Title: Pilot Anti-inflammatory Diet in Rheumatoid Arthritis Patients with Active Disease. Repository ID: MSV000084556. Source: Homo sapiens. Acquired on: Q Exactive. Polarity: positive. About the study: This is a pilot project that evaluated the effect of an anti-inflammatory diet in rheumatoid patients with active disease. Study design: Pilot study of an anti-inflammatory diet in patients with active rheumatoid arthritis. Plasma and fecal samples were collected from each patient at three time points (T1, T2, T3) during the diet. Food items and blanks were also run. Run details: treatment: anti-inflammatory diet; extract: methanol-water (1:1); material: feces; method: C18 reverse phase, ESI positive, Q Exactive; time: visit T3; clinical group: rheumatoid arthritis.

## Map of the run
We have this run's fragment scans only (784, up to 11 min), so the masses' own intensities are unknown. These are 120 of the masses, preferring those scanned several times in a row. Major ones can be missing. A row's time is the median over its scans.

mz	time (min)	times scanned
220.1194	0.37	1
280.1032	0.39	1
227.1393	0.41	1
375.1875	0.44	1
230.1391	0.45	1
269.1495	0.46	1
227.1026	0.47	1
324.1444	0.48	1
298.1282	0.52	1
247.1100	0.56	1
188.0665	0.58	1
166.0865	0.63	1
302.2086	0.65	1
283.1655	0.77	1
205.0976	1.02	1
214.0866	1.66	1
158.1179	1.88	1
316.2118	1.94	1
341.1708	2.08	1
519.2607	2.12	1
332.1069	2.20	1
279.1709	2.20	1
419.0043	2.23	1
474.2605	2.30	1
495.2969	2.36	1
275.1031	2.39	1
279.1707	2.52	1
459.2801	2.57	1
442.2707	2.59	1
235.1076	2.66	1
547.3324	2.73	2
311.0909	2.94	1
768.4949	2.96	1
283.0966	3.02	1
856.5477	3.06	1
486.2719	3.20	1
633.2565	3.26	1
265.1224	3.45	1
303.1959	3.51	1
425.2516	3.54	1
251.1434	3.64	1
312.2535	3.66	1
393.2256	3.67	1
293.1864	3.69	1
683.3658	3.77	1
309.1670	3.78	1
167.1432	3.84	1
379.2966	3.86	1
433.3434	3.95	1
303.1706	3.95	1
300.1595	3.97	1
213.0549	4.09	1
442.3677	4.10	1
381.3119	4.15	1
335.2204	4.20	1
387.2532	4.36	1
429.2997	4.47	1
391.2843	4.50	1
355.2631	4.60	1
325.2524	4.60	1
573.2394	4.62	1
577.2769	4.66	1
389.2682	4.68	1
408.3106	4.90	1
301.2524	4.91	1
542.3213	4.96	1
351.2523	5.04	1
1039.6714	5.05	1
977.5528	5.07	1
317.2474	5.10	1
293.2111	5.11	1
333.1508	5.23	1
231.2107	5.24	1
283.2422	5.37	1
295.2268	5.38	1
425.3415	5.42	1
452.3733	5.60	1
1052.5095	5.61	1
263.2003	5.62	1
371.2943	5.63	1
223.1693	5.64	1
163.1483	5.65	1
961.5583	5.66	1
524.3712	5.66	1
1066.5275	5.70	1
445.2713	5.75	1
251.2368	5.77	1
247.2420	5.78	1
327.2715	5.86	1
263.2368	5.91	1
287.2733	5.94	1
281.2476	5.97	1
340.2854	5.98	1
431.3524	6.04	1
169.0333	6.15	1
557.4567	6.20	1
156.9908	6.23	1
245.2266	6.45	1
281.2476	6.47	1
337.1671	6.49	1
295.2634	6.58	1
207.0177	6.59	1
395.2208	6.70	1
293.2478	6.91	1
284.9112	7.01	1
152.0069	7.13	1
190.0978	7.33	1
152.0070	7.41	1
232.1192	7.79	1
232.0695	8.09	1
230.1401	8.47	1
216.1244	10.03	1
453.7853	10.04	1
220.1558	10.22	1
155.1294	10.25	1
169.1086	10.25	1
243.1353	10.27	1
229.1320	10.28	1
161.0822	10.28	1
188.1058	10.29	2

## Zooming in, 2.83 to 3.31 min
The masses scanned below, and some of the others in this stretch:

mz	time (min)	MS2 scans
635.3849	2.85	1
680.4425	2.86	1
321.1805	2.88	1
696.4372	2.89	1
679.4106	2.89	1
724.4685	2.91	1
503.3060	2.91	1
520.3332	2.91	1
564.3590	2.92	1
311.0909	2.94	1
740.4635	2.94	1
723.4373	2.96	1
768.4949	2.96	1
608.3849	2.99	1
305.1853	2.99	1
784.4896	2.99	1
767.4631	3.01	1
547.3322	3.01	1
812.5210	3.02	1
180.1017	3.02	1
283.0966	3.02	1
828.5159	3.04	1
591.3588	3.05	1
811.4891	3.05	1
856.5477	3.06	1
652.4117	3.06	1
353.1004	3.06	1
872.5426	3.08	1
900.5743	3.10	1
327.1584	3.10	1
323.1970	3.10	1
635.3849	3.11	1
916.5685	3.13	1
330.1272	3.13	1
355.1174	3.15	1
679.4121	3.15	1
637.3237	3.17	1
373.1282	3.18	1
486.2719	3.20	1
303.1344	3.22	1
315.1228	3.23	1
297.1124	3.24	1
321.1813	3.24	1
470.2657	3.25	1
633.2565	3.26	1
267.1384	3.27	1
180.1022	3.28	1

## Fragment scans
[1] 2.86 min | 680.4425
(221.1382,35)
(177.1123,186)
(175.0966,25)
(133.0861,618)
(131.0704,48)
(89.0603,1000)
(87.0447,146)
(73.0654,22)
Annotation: C30H66NO15+; most likely C30H62O15 as [M+NH4]+. No structure assigned. Confidence 0.87.
Assigned peaks:
- 87.0447: C4H7O2+
- 89.0603: C4H9O2+
- 131.0704: C6H11O3+
- 133.0861: C6H13O3+
- 177.1123: C8H17O4+
Possible structures for C30H62O15 [M+NH4]+ (probability):
- 43% CCOCCOCCOCCOCCOCCOCCOCCOCCOCCOCCOCCOCCOCCOCCO
- 17% OCCOCCOCCOCCOCCOCCOCCCCOCCOCCOCCOCCOCCOCCOCCO
- 40% other

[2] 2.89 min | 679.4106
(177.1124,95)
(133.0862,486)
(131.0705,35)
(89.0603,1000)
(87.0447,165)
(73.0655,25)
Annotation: [M+H]+ of C30H62O16, probably HO-PEG15-OH, OCCOCCOCCOCCOCCOCCOCCOCCOCCOCCOCCOCCOCCOCCOCCO. Confidence 0.86. Class: Organooxygen compounds.
Assigned peaks:
- 87.0447: C4H7O2+
- 89.0603: C4H9O2+ from *CCOCCO
- 133.0862: C6H13O3+ from *CCOCCOCCO
- 177.1124: C8H17O4+ from *CCOCCOCCOCCO
Possible structures for C30H62O16 [M+H]+ (probability):
- 86% HO-PEG15-OH, OCCOCCOCCOCCOCCOCCOCCOCCOCCOCCOCCOCCOCCOCCOCCO
- 14% other

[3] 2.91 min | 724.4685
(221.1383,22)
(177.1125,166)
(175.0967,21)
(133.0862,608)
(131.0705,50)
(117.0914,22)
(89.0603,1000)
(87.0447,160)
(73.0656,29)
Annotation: Ion formula probably C32H70NO16+. Confidence 0.59.
Assigned peaks:
- 87.0447: C4H7O2+
- 89.0603: C4H9O2+
- 131.0705: C6H11O3+
- 133.0862: C6H13O3+
- 177.1125: C8H17O4+
Possible structures for C32H66O16 [M+NH4]+ (probability):
- 11% OCCOCCOCCOCCOCCOCCOCCOCCCCOCCOCCOCCOCCOCCOCCOCCO (in silico)
- 4% CCOCCOCCOCCOCCOCCOCCOCCOCCOCCOCCOCCOCCOCCOCCOCCO
- 85% other

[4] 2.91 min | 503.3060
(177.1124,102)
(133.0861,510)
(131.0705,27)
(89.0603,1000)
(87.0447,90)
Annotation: Putatively undecaethylene glycol (C22H46O12, [M+H]+): OCCOCCOCCOCCOCCOCCOCCOCCOCCOCCOCCO. Compound class: Organic oxygen compounds > Organooxygen compounds.
Assigned peaks:
- 87.0447: C4H7O2+
- 89.0603: C4H9O2+ from *CCOCCO
- 131.0705: C6H11O3+
- 133.0861: C6H13O3+ from *CCOCCOCCO
- 177.1124: C8H17O4+ from *CCOCCOCCOCCO

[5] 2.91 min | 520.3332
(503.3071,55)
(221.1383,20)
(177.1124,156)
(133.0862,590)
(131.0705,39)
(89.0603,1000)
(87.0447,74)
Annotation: Comes out with scan 4, and together they fit one molecule, C22H46O12, as [M+H]+ there and [M+NH4]+ here. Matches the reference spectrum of undecaethylene glycol. Formula C22H46O12, ion [M+NH4]+, structure OCCOCCOCCOCCOCCOCCOCCOCCOCCOCCOCCO. (Organic oxygen compounds > Organooxygen compounds).
Assigned peaks:
- 87.0447: C4H7O2+
- 89.0603: C4H9O2+ from *CCOCCO
- 131.0705: C6H11O3+
- 133.0862: C6H13O3+ from *CCOCCOCCO
- 177.1124: C8H17O4+ from *CCOCCOCCOCCO
- 221.1383: C10H21O5+ from *CCOCCOCCOCCOCCO
- 503.3071: C22H47O12+ (NH3 lost)

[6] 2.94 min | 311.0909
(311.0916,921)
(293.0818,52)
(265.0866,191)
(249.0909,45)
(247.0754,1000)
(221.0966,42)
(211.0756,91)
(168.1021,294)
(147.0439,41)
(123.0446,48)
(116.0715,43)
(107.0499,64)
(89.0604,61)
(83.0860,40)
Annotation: C18H15O5+; most likely C18H14O5 as [M+H]+. No structure assigned. Confidence 0.92.
Assigned peaks:
- 107.0499: C7H7O+
- 123.0446: C7H7O2+
- 147.0439: C9H7O2+
- 211.0756: C14H11O2+
- 221.0966: C16H13O+ (C2H2O4 lost)
- 247.0754: C17H11O2+ (CH2O2 + H2O lost)
- 249.0909: C17H13O2+ (CH2O3 lost)
- 265.0866: C17H13O3+ (CH2O2 lost)
- 293.0818: C18H13O4+ (H2O lost)
- 311.0916: C18H15O5+ (precursor)

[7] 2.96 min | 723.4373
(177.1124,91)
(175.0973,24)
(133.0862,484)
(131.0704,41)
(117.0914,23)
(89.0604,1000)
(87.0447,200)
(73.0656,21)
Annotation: C32H66O17, seen as [M+H]+; assigned to HO-PEG16-OH, OCCOCCOCCOCCOCCOCCOCCOCCOCCOCCOCCOCCOCCOCCOCCOCCO. Confidence 0.95. Class: Organooxygen compounds.
Assigned peaks:
- 87.0447: C4H7O2+
- 89.0604: C4H9O2+ from *CCOCCO
- 131.0704: C6H11O3+
- 133.0862: C6H13O3+ from *CCOCCOCCO
- 177.1124: C8H17O4+ from *CCOCCOCCOCCO
Possible structures for C32H66O17 [M+H]+ (probability):
- 95% HO-PEG16-OH, OCCOCCOCCOCCOCCOCCOCCOCCOCCOCCOCCOCCOCCOCCOCCOCCO
- 5% other

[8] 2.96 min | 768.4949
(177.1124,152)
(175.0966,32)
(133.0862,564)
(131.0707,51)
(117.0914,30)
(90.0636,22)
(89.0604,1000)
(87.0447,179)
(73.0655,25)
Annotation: C34H74NO17+; most likely C34H70O17 as [M+NH4]+. No structure assigned. Confidence 0.90. Class: Organooxygen compounds.
Assigned peaks:
- 87.0447: C4H7O2+
- 89.0604: C4H9O2+
- 131.0707: C6H11O3+
- 133.0862: C6H13O3+
- 177.1124: C8H17O4+
Possible structures for C34H70O17 [M+NH4]+ (probability):
- 7% CCC(CO)(COCCOCCOCCOCCOCCOCCOCCO)COCCOCCOCCOCCOCCOCCOCCO (in silico)
- 4% CCC(COCCOCCOCCOCCO)(COCCOCCOCCOCCOCCO)COCCOCCOCCOCCOCCO (in silico)
- 89% other

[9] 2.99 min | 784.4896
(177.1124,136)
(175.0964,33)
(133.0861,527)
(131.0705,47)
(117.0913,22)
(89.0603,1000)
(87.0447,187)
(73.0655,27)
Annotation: [M+NH4]+ of C34H70O18, probably HO-PEG17-OH, OCCOCCOCCOCCOCCOCCOCCOCCOCCOCCOCCOCCOCCOCCOCCOCCOCCO. Confidence 0.87.
Assigned peaks:
- 87.0447: C4H7O2+
- 89.0603: C4H9O2+ from *CCOCCO
- 131.0705: C6H11O3+
- 133.0861: C6H13O3+ from *CCOCCOCCO
- 177.1124: C8H17O4+ from *CCOCCOCCOCCO
Possible structures for C34H70O18 [M+NH4]+ (probability):
- 87% HO-PEG17-OH, OCCOCCOCCOCCOCCOCCOCCOCCOCCOCCOCCOCCOCCOCCOCCOCCOCCO
- 13% other

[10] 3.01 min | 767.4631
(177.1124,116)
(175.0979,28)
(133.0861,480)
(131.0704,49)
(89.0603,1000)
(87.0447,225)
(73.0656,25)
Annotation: Appears at about the same time as scan 9, and together they fit one molecule, C34H70O18, as [M+NH4]+ there and [M+H]+ here. [M+H]+ of C34H70O18, probably HO-PEG17-OH, OCCOCCOCCOCCOCCOCCOCCOCCOCCOCCOCCOCCOCCOCCOCCOCCOCCO. Confidence 0.80. Class: Organooxygen compounds.
Assigned peaks:
- 87.0447: C4H7O2+
- 89.0603: C4H9O2+ from *CCOCCO
- 131.0704: C6H11O3+
- 133.0861: C6H13O3+ from *CCOCCOCCO
- 177.1124: C8H17O4+ from *CCOCCOCCOCCO
Possible structures for C34H70O18 [M+H]+ (probability):
- 80% HO-PEG17-OH, OCCOCCOCCOCCOCCOCCOCCOCCOCCOCCOCCOCCOCCOCCOCCOCCOCCO
- 20% other

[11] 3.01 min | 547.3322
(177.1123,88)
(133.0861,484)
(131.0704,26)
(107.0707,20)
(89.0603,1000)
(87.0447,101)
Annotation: [M+H]+ of C24H50O13, probably dodecaethylene glycol, OCCOCCOCCOCCOCCOCCOCCOCCOCCOCCOCCOCCO. Confidence 0.84. Class: Organooxygen compounds.
Assigned peaks:
- 87.0447: C4H7O2+
- 89.0603: C4H9O2+ from *CCOCCO
- 133.0861: C6H13O3+ from *CCOCCOCCO
- 177.1123: C8H17O4+ from *CCOCCOCCOCCO
Possible structures for C24H50O13 [M+H]+ (probability):
- 84% dodecaethylene glycol, OCCOCCOCCOCCOCCOCCOCCOCCOCCOCCOCCOCCO
- 16% other

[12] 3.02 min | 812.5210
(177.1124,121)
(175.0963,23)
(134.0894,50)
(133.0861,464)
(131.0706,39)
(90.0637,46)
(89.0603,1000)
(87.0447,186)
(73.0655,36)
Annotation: C36H78NO18+; most likely C36H74O18 as [M+NH4]+. No structure assigned. Confidence 0.89. Class: Organooxygen compounds.
Assigned peaks:
- 87.0447: C4H7O2+
- 89.0603: C4H9O2+
- 133.0861: C6H13O3+
- 177.1124: C8H17O4+

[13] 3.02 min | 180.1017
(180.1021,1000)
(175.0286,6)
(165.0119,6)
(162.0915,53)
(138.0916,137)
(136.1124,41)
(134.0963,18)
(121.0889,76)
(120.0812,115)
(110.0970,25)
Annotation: Ion formula C10H14NO2+; adduct and structure open. May be an in-source fragment. Confidence 0.99.
Assigned peaks:
- 110.0970: C7H12N+ (C3H2O2 lost)
- 120.0812: C8H10N+ (C2H4O2 lost)
- 121.0889: C8H11N+•
- 134.0963: C9H12N+ (CH2O2 lost)
- 136.1124: C9H14N+ (CO2 lost)
- 138.0916: C8H12NO+ (C2H2O lost)
- 162.0915: C10H12NO+ (H2O lost)
- 180.1021: C10H14NO2+ (precursor)

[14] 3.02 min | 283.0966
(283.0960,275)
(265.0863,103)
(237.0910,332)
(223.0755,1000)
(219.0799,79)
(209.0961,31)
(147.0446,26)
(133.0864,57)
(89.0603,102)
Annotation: Ion formula C17H15O4+; adduct and structure open. Confidence 1.00.
Assigned peaks:
- 223.0755: C15H11O2+ (C2H4O2 lost)
- 237.0910: C16H13O2+ (CH2O2 lost)
- 265.0863: C17H13O3+ (H2O lost)
- 283.0960: C17H15O4+ (precursor)

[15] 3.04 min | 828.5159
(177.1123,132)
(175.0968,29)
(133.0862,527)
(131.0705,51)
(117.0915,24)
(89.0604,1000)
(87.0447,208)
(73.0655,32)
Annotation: [M+NH4]+ of C36H74O19, probably OCCOCCOCCOCCOCCOCCOCCOCCOCCOCCOCCOCCOCCOCCOCCOCCOCCOCCO. Confidence 0.70. Class: Organooxygen compounds.
Assigned peaks:
- 87.0447: C4H7O2+
- 89.0604: C4H9O2+ from *CCOCCO
- 131.0705: C6H11O3+
- 133.0862: C6H13O3+ from *CCOCCOCCO
- 177.1123: C8H17O4+ from *CCOCCOCCOCCO
Possible structures for C36H74O19 [M+NH4]+ (probability):
- 70% OCCOCCOCCOCCOCCOCCOCCOCCOCCOCCOCCOCCOCCOCCOCCOCCOCCOCCO
- 30% other

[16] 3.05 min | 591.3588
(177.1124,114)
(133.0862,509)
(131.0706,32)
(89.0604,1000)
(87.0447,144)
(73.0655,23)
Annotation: Neutral formula C26H54O14 ([M+H]+); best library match HO-PEG13-OH, SMILES OCCOCCOCCOCCOCCOCCOCCOCCOCCOCCOCCOCCOCCO.
Assigned peaks:
- 87.0447: C4H7O2+
- 89.0604: C4H9O2+ from *CCOCCO
- 131.0706: C6H11O3+
- 133.0862: C6H13O3+ from *CCOCCOCCO
- 177.1124: C8H17O4+ from *CCOCCOCCOCCO

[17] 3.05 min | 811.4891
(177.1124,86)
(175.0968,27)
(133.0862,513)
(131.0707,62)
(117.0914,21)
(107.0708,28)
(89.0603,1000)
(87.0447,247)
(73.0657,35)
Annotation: Comes out with scan 15, and the two masses fit one molecule, C36H74O19, as [M+NH4]+ there and [M+H]+ here. So this ion is probably C36H75O19+.
Assigned peaks:
- 87.0447: C4H7O2+
- 89.0603: C4H9O2+
- 131.0707: C6H11O3+
- 133.0862: C6H13O3+
- 177.1124: C8H17O4+

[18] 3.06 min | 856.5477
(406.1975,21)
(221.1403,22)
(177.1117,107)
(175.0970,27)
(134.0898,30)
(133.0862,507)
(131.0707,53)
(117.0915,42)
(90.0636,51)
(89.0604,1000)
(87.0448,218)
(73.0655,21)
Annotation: Ion formula probably C38H82NO19+. Confidence 0.66. Class: Organooxygen compounds.
Assigned peaks:
- 87.0448: C4H7O2+
- 89.0604: C4H9O2+
- 117.0915: C6H13O2+
- 131.0707: C6H11O3+
- 133.0862: C6H13O3+
- 177.1117: C8H17O4+
Possible structures for C38H78O19 [M+NH4]+ (probability):
- 8% CCC(CO)(COCCOCCOCCOCCOCCOCCOCCOCCO)COCCOCCOCCOCCOCCOCCOCCOCCO (in silico)
- 4% OCCOCCOCCOCCOCCOCCOCCOCCOCCCCOCCOCCOCCOCCOCCOCCOCCOCCOCCO
- 88% other

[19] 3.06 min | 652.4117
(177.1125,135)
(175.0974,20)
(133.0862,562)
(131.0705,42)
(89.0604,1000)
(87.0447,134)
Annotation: Tentative: HO-PEG14-OH (C28H58O15, [M+NH4]+), OCCOCCOCCOCCOCCOCCOCCOCCOCCOCCOCCOCCOCCOCCO, or a close isomer.
Assigned peaks:
- 87.0447: C4H7O2+
- 89.0604: C4H9O2+
- 131.0705: C6H11O3+
- 133.0862: C6H13O3+
- 175.0974: C8H15O4+
- 177.1125: C8H17O4+

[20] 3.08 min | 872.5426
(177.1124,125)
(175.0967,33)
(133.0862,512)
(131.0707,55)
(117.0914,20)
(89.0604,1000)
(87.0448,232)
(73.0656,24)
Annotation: [M+NH4]+ of C38H78O20, probably OCCOCCOCCOCCOCCOCCOCCOCCOCCOCCOCCOCCOCCOCCOCCOCCOCCOCCOCCO. Confidence 0.73. Class: Organooxygen compounds.
Assigned peaks:
- 87.0448: C4H7O2+
- 89.0604: C4H9O2+ from *CCOCCO
- 131.0707: C6H11O3+
- 133.0862: C6H13O3+ from *CCOCCOCCO
- 177.1124: C8H17O4+ from *CCOCCOCCOCCO
Possible structures for C38H78O20 [M+NH4]+ (probability):
- 73% OCCOCCOCCOCCOCCOCCOCCOCCOCCOCCOCCOCCOCCOCCOCCOCCOCCOCCOCCO
- 27% other

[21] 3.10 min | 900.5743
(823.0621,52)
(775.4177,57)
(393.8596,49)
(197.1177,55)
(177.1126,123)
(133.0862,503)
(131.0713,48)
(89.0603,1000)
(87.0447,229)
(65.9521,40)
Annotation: Ion formula probably C40H86NO20+. Confidence 0.51.
Assigned peaks:
- 87.0447: C4H7O2+
- 89.0603: C4H9O2+
- 131.0713: C6H11O3+
- 133.0862: C6H13O3+
- 177.1126: C8H17O4+
- 197.1177: C11H17O3+

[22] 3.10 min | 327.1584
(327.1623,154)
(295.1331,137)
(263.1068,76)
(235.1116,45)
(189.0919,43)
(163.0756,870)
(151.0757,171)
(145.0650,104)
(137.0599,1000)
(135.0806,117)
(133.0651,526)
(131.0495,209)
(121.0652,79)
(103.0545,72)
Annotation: Ion formula C20H23O4+; adduct and structure open. Confidence 1.00.
Assigned peaks:
- 103.0545: C8H7+
- 121.0652: C8H9O+
- 131.0495: C9H7O+
- 133.0651: C9H9O+
- 135.0806: C9H11O+
- 137.0599: C8H9O2+
- 145.0650: C10H9O+
- 151.0757: C9H11O2+
- 163.0756: C10H11O2+
- 189.0919: C12H13O2+
- 235.1116: C17H15O+ (C3H8O3 lost)
- 263.1068: C18H15O2+
- 295.1331: C19H19O3+ (CH4O lost)
- 327.1623: C20H23O4+ (precursor)

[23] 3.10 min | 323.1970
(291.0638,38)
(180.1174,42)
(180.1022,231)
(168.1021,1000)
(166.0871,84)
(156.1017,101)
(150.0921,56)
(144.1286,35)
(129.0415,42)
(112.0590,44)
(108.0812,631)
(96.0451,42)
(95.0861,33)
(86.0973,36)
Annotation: Ion formula probably C17H27N2O4+. Confidence 0.64.
Assigned peaks:
- 96.0451: C5H6NO+
- 108.0812: C7H10N+
- 150.0921: C9H12NO+
- 156.1017: C8H14NO2+
- 166.0871: C9H12NO2+
- 168.1021: C9H14NO2+
- 180.1022: C10H14NO2+

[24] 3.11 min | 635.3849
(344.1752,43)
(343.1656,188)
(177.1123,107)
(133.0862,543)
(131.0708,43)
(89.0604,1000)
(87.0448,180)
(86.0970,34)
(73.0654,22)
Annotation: Comes out with scan 19, and together they fit one molecule, C28H58O15, as [M+NH4]+ there and [M+H]+ here. [M+H]+ of C28H58O15, probably HO-PEG14-OH, OCCOCCOCCOCCOCCOCCOCCOCCOCCOCCOCCOCCOCCOCCO. Confidence 0.81. Class: Organooxygen compounds.
Assigned peaks:
- 87.0448: C4H7O2+
- 89.0604: C4H9O2+ from *CCOCCO
- 131.0708: C6H11O3+
- 133.0862: C6H13O3+ from *CCOCCOCCO
- 177.1123: C8H17O4+ from *CCOCCOCCOCCO
Possible structures for C28H58O15 [M+H]+ (probability):
- 81% HO-PEG14-OH, OCCOCCOCCOCCOCCOCCOCCOCCOCCOCCOCCOCCOCCOCCO
- 19% other

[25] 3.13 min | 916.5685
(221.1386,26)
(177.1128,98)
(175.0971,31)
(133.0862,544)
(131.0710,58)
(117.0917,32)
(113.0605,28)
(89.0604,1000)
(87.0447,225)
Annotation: [M+NH4]+ of C40H82O21, probably OCCOCCOCCOCCOCCOCCOCCOCCOCCOCCOCCOCCOCCOCCOCCOCCOCCOCCOCCOCCO. Confidence 0.77. Class: Organooxygen compounds.
Assigned peaks:
- 87.0447: C4H7O2+
- 89.0604: C4H9O2+ from *CCOCCO
- 131.0710: C6H11O3+
- 133.0862: C6H13O3+ from *CCOCCOCCO
- 177.1128: C8H17O4+ from *CCOCCOCCOCCO
Possible structures for C40H82O21 [M+NH4]+ (probability):
- 77% OCCOCCOCCOCCOCCOCCOCCOCCOCCOCCOCCOCCOCCOCCOCCOCCOCCOCCOCCOCCO
- 23% other

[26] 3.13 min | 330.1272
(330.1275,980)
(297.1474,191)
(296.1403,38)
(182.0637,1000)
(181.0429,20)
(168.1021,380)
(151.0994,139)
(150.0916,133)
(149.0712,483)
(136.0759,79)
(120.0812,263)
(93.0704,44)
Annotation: Putatively Ufiprazole (C17H19N3O2S, [M+H]+): COc1ccc2nc(SCc3ncc(C)c(OC)c3C)[nH]c2c1.
Assigned peaks:
- 120.0812: C8H10N+
- 136.0759: C8H10NO+ from *c1ncc(C)c(OC)c1C
- 149.0712: C8H9N2O+ from *c1nc2ccc(OC)cc2[nH]1
- 150.0916: C9H12NO+ from *Cc1ncc(C)c(OC)c1C
- 151.0994: C9H13NO+•
- 168.1021: C9H14NO2+
- 182.0637: C9H12NOS+ from *SCc1ncc(C)c(OC)c1C
- 297.1474: C17H19N3O2+•
- 330.1275: C17H20N3O2S+ (precursor)

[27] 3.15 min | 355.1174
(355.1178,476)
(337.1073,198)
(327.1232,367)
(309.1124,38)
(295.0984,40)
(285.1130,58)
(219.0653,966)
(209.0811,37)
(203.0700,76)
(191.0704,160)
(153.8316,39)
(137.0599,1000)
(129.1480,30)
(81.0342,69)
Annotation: Ion formula C20H19O6+; adduct and structure open. Confidence 0.99.
Assigned peaks:
- 81.0342: C5H5O+
- 137.0599: C8H9O2+
- 191.0704: C11H11O3+
- 203.0700: C12H11O3+
- 219.0653: C12H11O4+
- 285.1130: C17H17O4+ (C3H2O2 lost)
- 295.0984: C18H15O4+ (C2H4O2 lost)
- 327.1232: C19H19O5+ (CO lost)
- 337.1073: C20H17O5+ (H2O lost)
- 355.1178: C20H19O6+ (precursor)

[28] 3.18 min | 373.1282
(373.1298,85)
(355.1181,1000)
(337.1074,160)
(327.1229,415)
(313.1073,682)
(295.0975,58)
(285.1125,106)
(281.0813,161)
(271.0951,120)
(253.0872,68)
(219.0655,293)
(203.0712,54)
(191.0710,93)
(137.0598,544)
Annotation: Ion formula C20H21O7+; adduct and structure open. Confidence 0.98.
Assigned peaks:
- 137.0598: C8H9O2+
- 191.0710: C11H11O3+
- 203.0712: C12H11O3+
- 219.0655: C12H11O4+
- 253.0872: C16H13O3+
- 281.0813: C17H13O4+ (C3H8O3 lost)
- 285.1125: C17H17O4+ (C3H4O3 lost)
- 295.0975: C18H15O4+ (C2H6O3 lost)
- 313.1073: C18H17O5+ (C2H4O2 lost)
- 327.1229: C19H19O5+ (CH2O2 lost)
- 337.1074: C20H17O5+ (2 H2O lost)
- 355.1181: C20H19O6+ (H2O lost)
- 373.1298: C20H21O7+ (precursor)

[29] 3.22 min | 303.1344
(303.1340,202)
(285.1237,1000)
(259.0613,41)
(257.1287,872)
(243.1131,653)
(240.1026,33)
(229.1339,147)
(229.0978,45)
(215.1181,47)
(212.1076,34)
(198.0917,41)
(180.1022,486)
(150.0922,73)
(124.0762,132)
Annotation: Ion formula C16H19N2O4+; adduct and structure open. Confidence 0.99.
Assigned peaks:
- 124.0762: C7H10NO+
- 150.0922: C9H12NO+
- 180.1022: C10H14NO2+
- 198.0917: C13H12NO+
- 215.1181: C13H15N2O+ (C3H4O3 lost)
- 229.0978: C13H13N2O2+ (C3H6O2 lost)
- 229.1339: C14H17N2O+ (C2H2O3 lost)
- 243.1131: C14H15N2O2+ (C2H4O2 lost)
- 257.1287: C15H17N2O2+ (CH2O2 lost)
- 285.1237: C16H17N2O3+ (H2O lost)
- 303.1340: C16H19N2O4+ (precursor)

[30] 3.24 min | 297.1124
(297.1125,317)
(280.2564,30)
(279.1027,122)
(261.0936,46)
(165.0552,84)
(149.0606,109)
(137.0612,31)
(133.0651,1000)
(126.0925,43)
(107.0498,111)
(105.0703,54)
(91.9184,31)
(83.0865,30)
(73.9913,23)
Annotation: Level 3: related to the [M+H-H2O]+ ion of Enterolactone, O=C1OCC(Cc2cccc(O)c2)C1Cc1cccc(O)c1, with +O (+15.9949 Da). That gives C18H17O4+. Probably an extra oxygen (hydroxylated or oxidized form); the site is not known. The link is tentative.
Assigned peaks:
- 105.0703: C8H9+
- 107.0498: C7H7O+
- 133.0651: C9H9O+
- 149.0606: C9H9O2+
- 165.0552: C9H9O3+
- 279.1027: C18H15O3+ (H2O lost)
- 297.1125: C18H17O4+ (precursor)

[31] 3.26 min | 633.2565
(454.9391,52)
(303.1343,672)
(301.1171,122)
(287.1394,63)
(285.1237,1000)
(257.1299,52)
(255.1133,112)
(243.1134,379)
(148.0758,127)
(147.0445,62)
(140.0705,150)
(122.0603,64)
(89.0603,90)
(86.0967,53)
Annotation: C33H37N4O9+; most likely C33H36N4O9 as [M+H]+. No structure assigned. Confidence 0.75. Class: Tetrapyrroles and derivatives.
Assigned peaks:
- 86.0967: C5H12N+
- 122.0603: C7H8NO+
- 140.0705: C7H10NO2+
- 147.0445: C9H7O2+
- 148.0758: C9H10NO+
- 243.1134: C14H15N2O2+
- 255.1133: C15H15N2O2+
- 257.1299: C15H17N2O2+
- 285.1237: C16H17N2O3+
- 287.1394: C16H19N2O3+
- 301.1171: C13H19NO7+•
- 303.1343: C16H19N2O4+

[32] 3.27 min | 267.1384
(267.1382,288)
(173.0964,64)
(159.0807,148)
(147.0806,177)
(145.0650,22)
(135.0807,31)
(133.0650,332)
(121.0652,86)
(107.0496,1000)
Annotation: Ion formula C18H19O2+; adduct and structure open. Confidence 1.00.
Assigned peaks:
- 107.0496: C7H7O+
- 121.0652: C8H9O+
- 133.0650: C9H9O+
- 147.0806: C10H11O+
- 159.0807: C11H11O+
- 173.0964: C12H13O+ (C6H6O lost)
- 267.1382: C18H19O2+ (precursor)

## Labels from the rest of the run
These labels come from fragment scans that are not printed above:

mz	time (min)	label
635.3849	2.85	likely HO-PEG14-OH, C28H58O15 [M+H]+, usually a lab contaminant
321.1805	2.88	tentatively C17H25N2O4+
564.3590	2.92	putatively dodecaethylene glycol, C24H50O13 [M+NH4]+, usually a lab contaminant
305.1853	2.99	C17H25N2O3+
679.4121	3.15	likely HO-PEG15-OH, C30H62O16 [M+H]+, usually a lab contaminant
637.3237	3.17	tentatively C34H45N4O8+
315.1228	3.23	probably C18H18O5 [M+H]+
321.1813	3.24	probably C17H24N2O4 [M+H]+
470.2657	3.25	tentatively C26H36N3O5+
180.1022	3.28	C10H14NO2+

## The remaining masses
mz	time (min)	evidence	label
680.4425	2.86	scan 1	probably C30H62O15 [M+NH4]+, in a PEG-type series, so probably a contaminant
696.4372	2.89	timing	probably [M+NH4]+ of the molecule that gives 679.4106 (likely HO-PEG15-OH), usually a lab contaminant
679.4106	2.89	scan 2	likely HO-PEG15-OH, C30H62O16 [M+H]+, usually a lab contaminant
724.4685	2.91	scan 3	tentatively C32H70NO16+, in a PEG-type series, so probably a contaminant
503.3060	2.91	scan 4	putatively undecaethylene glycol, C22H46O12 [M+H]+, usually a lab contaminant
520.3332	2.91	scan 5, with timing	probably [M+NH4]+ of the molecule that gives 503.3060 (putatively undecaethylene glycol), usually a lab contaminant
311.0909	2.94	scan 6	probably C18H14O5 [M+H]+
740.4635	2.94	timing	probably [M+NH4]+ of the molecule that gives 723.4373 (HO-PEG16-OH), usually a lab contaminant
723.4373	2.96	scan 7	HO-PEG16-OH, C32H66O17 [M+H]+, usually a lab contaminant
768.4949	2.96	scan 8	probably C34H70O17 [M+NH4]+, in a PEG-type series, so probably a contaminant
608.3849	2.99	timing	probably [M+NH4]+ of the molecule that gives 591.3588 (putatively HO-PEG13-OH), usually a lab contaminant
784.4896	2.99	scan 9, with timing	probably [M+NH4]+ of the molecule that gives 767.4631 (likely HO-PEG17-OH), usually a lab contaminant
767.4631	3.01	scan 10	likely HO-PEG17-OH, C34H70O18 [M+H]+, usually a lab contaminant
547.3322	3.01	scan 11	likely dodecaethylene glycol, C24H50O13 [M+H]+, usually a lab contaminant
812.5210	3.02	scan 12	probably C36H74O18 [M+NH4]+, in a PEG-type series, so probably a contaminant
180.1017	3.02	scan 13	C10H14NO2+
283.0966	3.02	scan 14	C17H15O4+
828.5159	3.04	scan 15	likely OCCOCCOCCOCCOCCOCCOCCOCCOCCOCCOCCOCCOCCOCCOCCOCCOCCOCCO, C36H74O19 [M+NH4]+, usually a lab contaminant
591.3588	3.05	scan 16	putatively HO-PEG13-OH, C26H54O14 [M+H]+, usually a lab contaminant
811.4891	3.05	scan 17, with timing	probably [M+H]+ of the molecule that gives 828.5159 (C36H74O19), usually a lab contaminant
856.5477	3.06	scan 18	tentatively C38H82NO19+, in a PEG-type series, so probably a contaminant
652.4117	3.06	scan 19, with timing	probably [M+NH4]+ of the molecule that gives 635.3849 (likely HO-PEG14-OH), usually a lab contaminant
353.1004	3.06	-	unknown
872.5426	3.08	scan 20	likely OCCOCCOCCOCCOCCOCCOCCOCCOCCOCCOCCOCCOCCOCCOCCOCCOCCOCCOCCO, C38H78O20 [M+NH4]+, usually a lab contaminant
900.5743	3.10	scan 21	tentatively C40H86NO20+, in a PEG-type series, so probably a contaminant
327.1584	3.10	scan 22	C20H23O4+
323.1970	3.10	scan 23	tentatively C17H27N2O4+
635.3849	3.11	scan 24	likely HO-PEG14-OH, C28H58O15 [M+H]+, usually a lab contaminant
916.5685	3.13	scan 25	likely OCCOCCOCCOCCOCCOCCOCCOCCOCCOCCOCCOCCOCCOCCOCCOCCOCCOCCOCCOCCO, C40H82O21 [M+NH4]+, usually a lab contaminant
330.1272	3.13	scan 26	putatively Ufiprazole, C17H19N3O2S [M+H]+
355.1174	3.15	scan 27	C20H19O6+
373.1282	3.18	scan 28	C20H21O7+
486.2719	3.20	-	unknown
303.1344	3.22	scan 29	C16H19N2O4+
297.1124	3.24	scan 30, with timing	probably [M+H-H2O]+ of the molecule that gives 315.1228 (C18H18O5)
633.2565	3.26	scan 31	probably C33H36N4O9 [M+H]+
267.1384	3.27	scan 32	C18H19O2+

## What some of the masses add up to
- At 2.89 min, 2 masses probably come from one molecule, likely HO-PEG15-OH (C30H62O16), usually a lab contaminant: 679.4106 [M+H]+ and 696.4372 [M+NH4]+.
- At 2.91 min, 2 masses probably come from one molecule, putatively undecaethylene glycol (C22H46O12), usually a lab contaminant: 503.3060 [M+H]+ and 520.3332 [M+NH4]+.
- At 2.96 min, 2 masses probably come from one molecule, HO-PEG16-OH (C32H66O17), usually a lab contaminant: 723.4373 [M+H]+ and 740.4635 [M+NH4]+.
- At 3.01 min, 2 masses probably come from one molecule, likely HO-PEG17-OH (C34H70O18), usually a lab contaminant: 767.4631 [M+H]+ and 784.4896 [M+NH4]+.
- At 3.04 min, 2 masses probably come from one molecule, likely OCCOCCOCCOCCOCCOCCOCCOCCOCCOCCOCCOCCOCCOCCOCCOCCOCCOCCO (C36H74O19), usually a lab contaminant: 828.5159 [M+NH4]+ and 811.4891 [M+H]+.
- At 3.05 min, 2 masses probably come from one molecule, putatively HO-PEG13-OH (C26H54O14), usually a lab contaminant: 591.3588 [M+H]+ and 608.3849 [M+NH4]+.
- At 3.11 min, 2 masses probably come from one molecule, likely HO-PEG14-OH (C28H58O15), usually a lab contaminant: 635.3849 [M+H]+ and 652.4117 [M+NH4]+.
- At 3.23 min, 2 masses probably come from one molecule, C18H18O5: 315.1228 [M+H]+ and 297.1124 [M+H-H2O]+.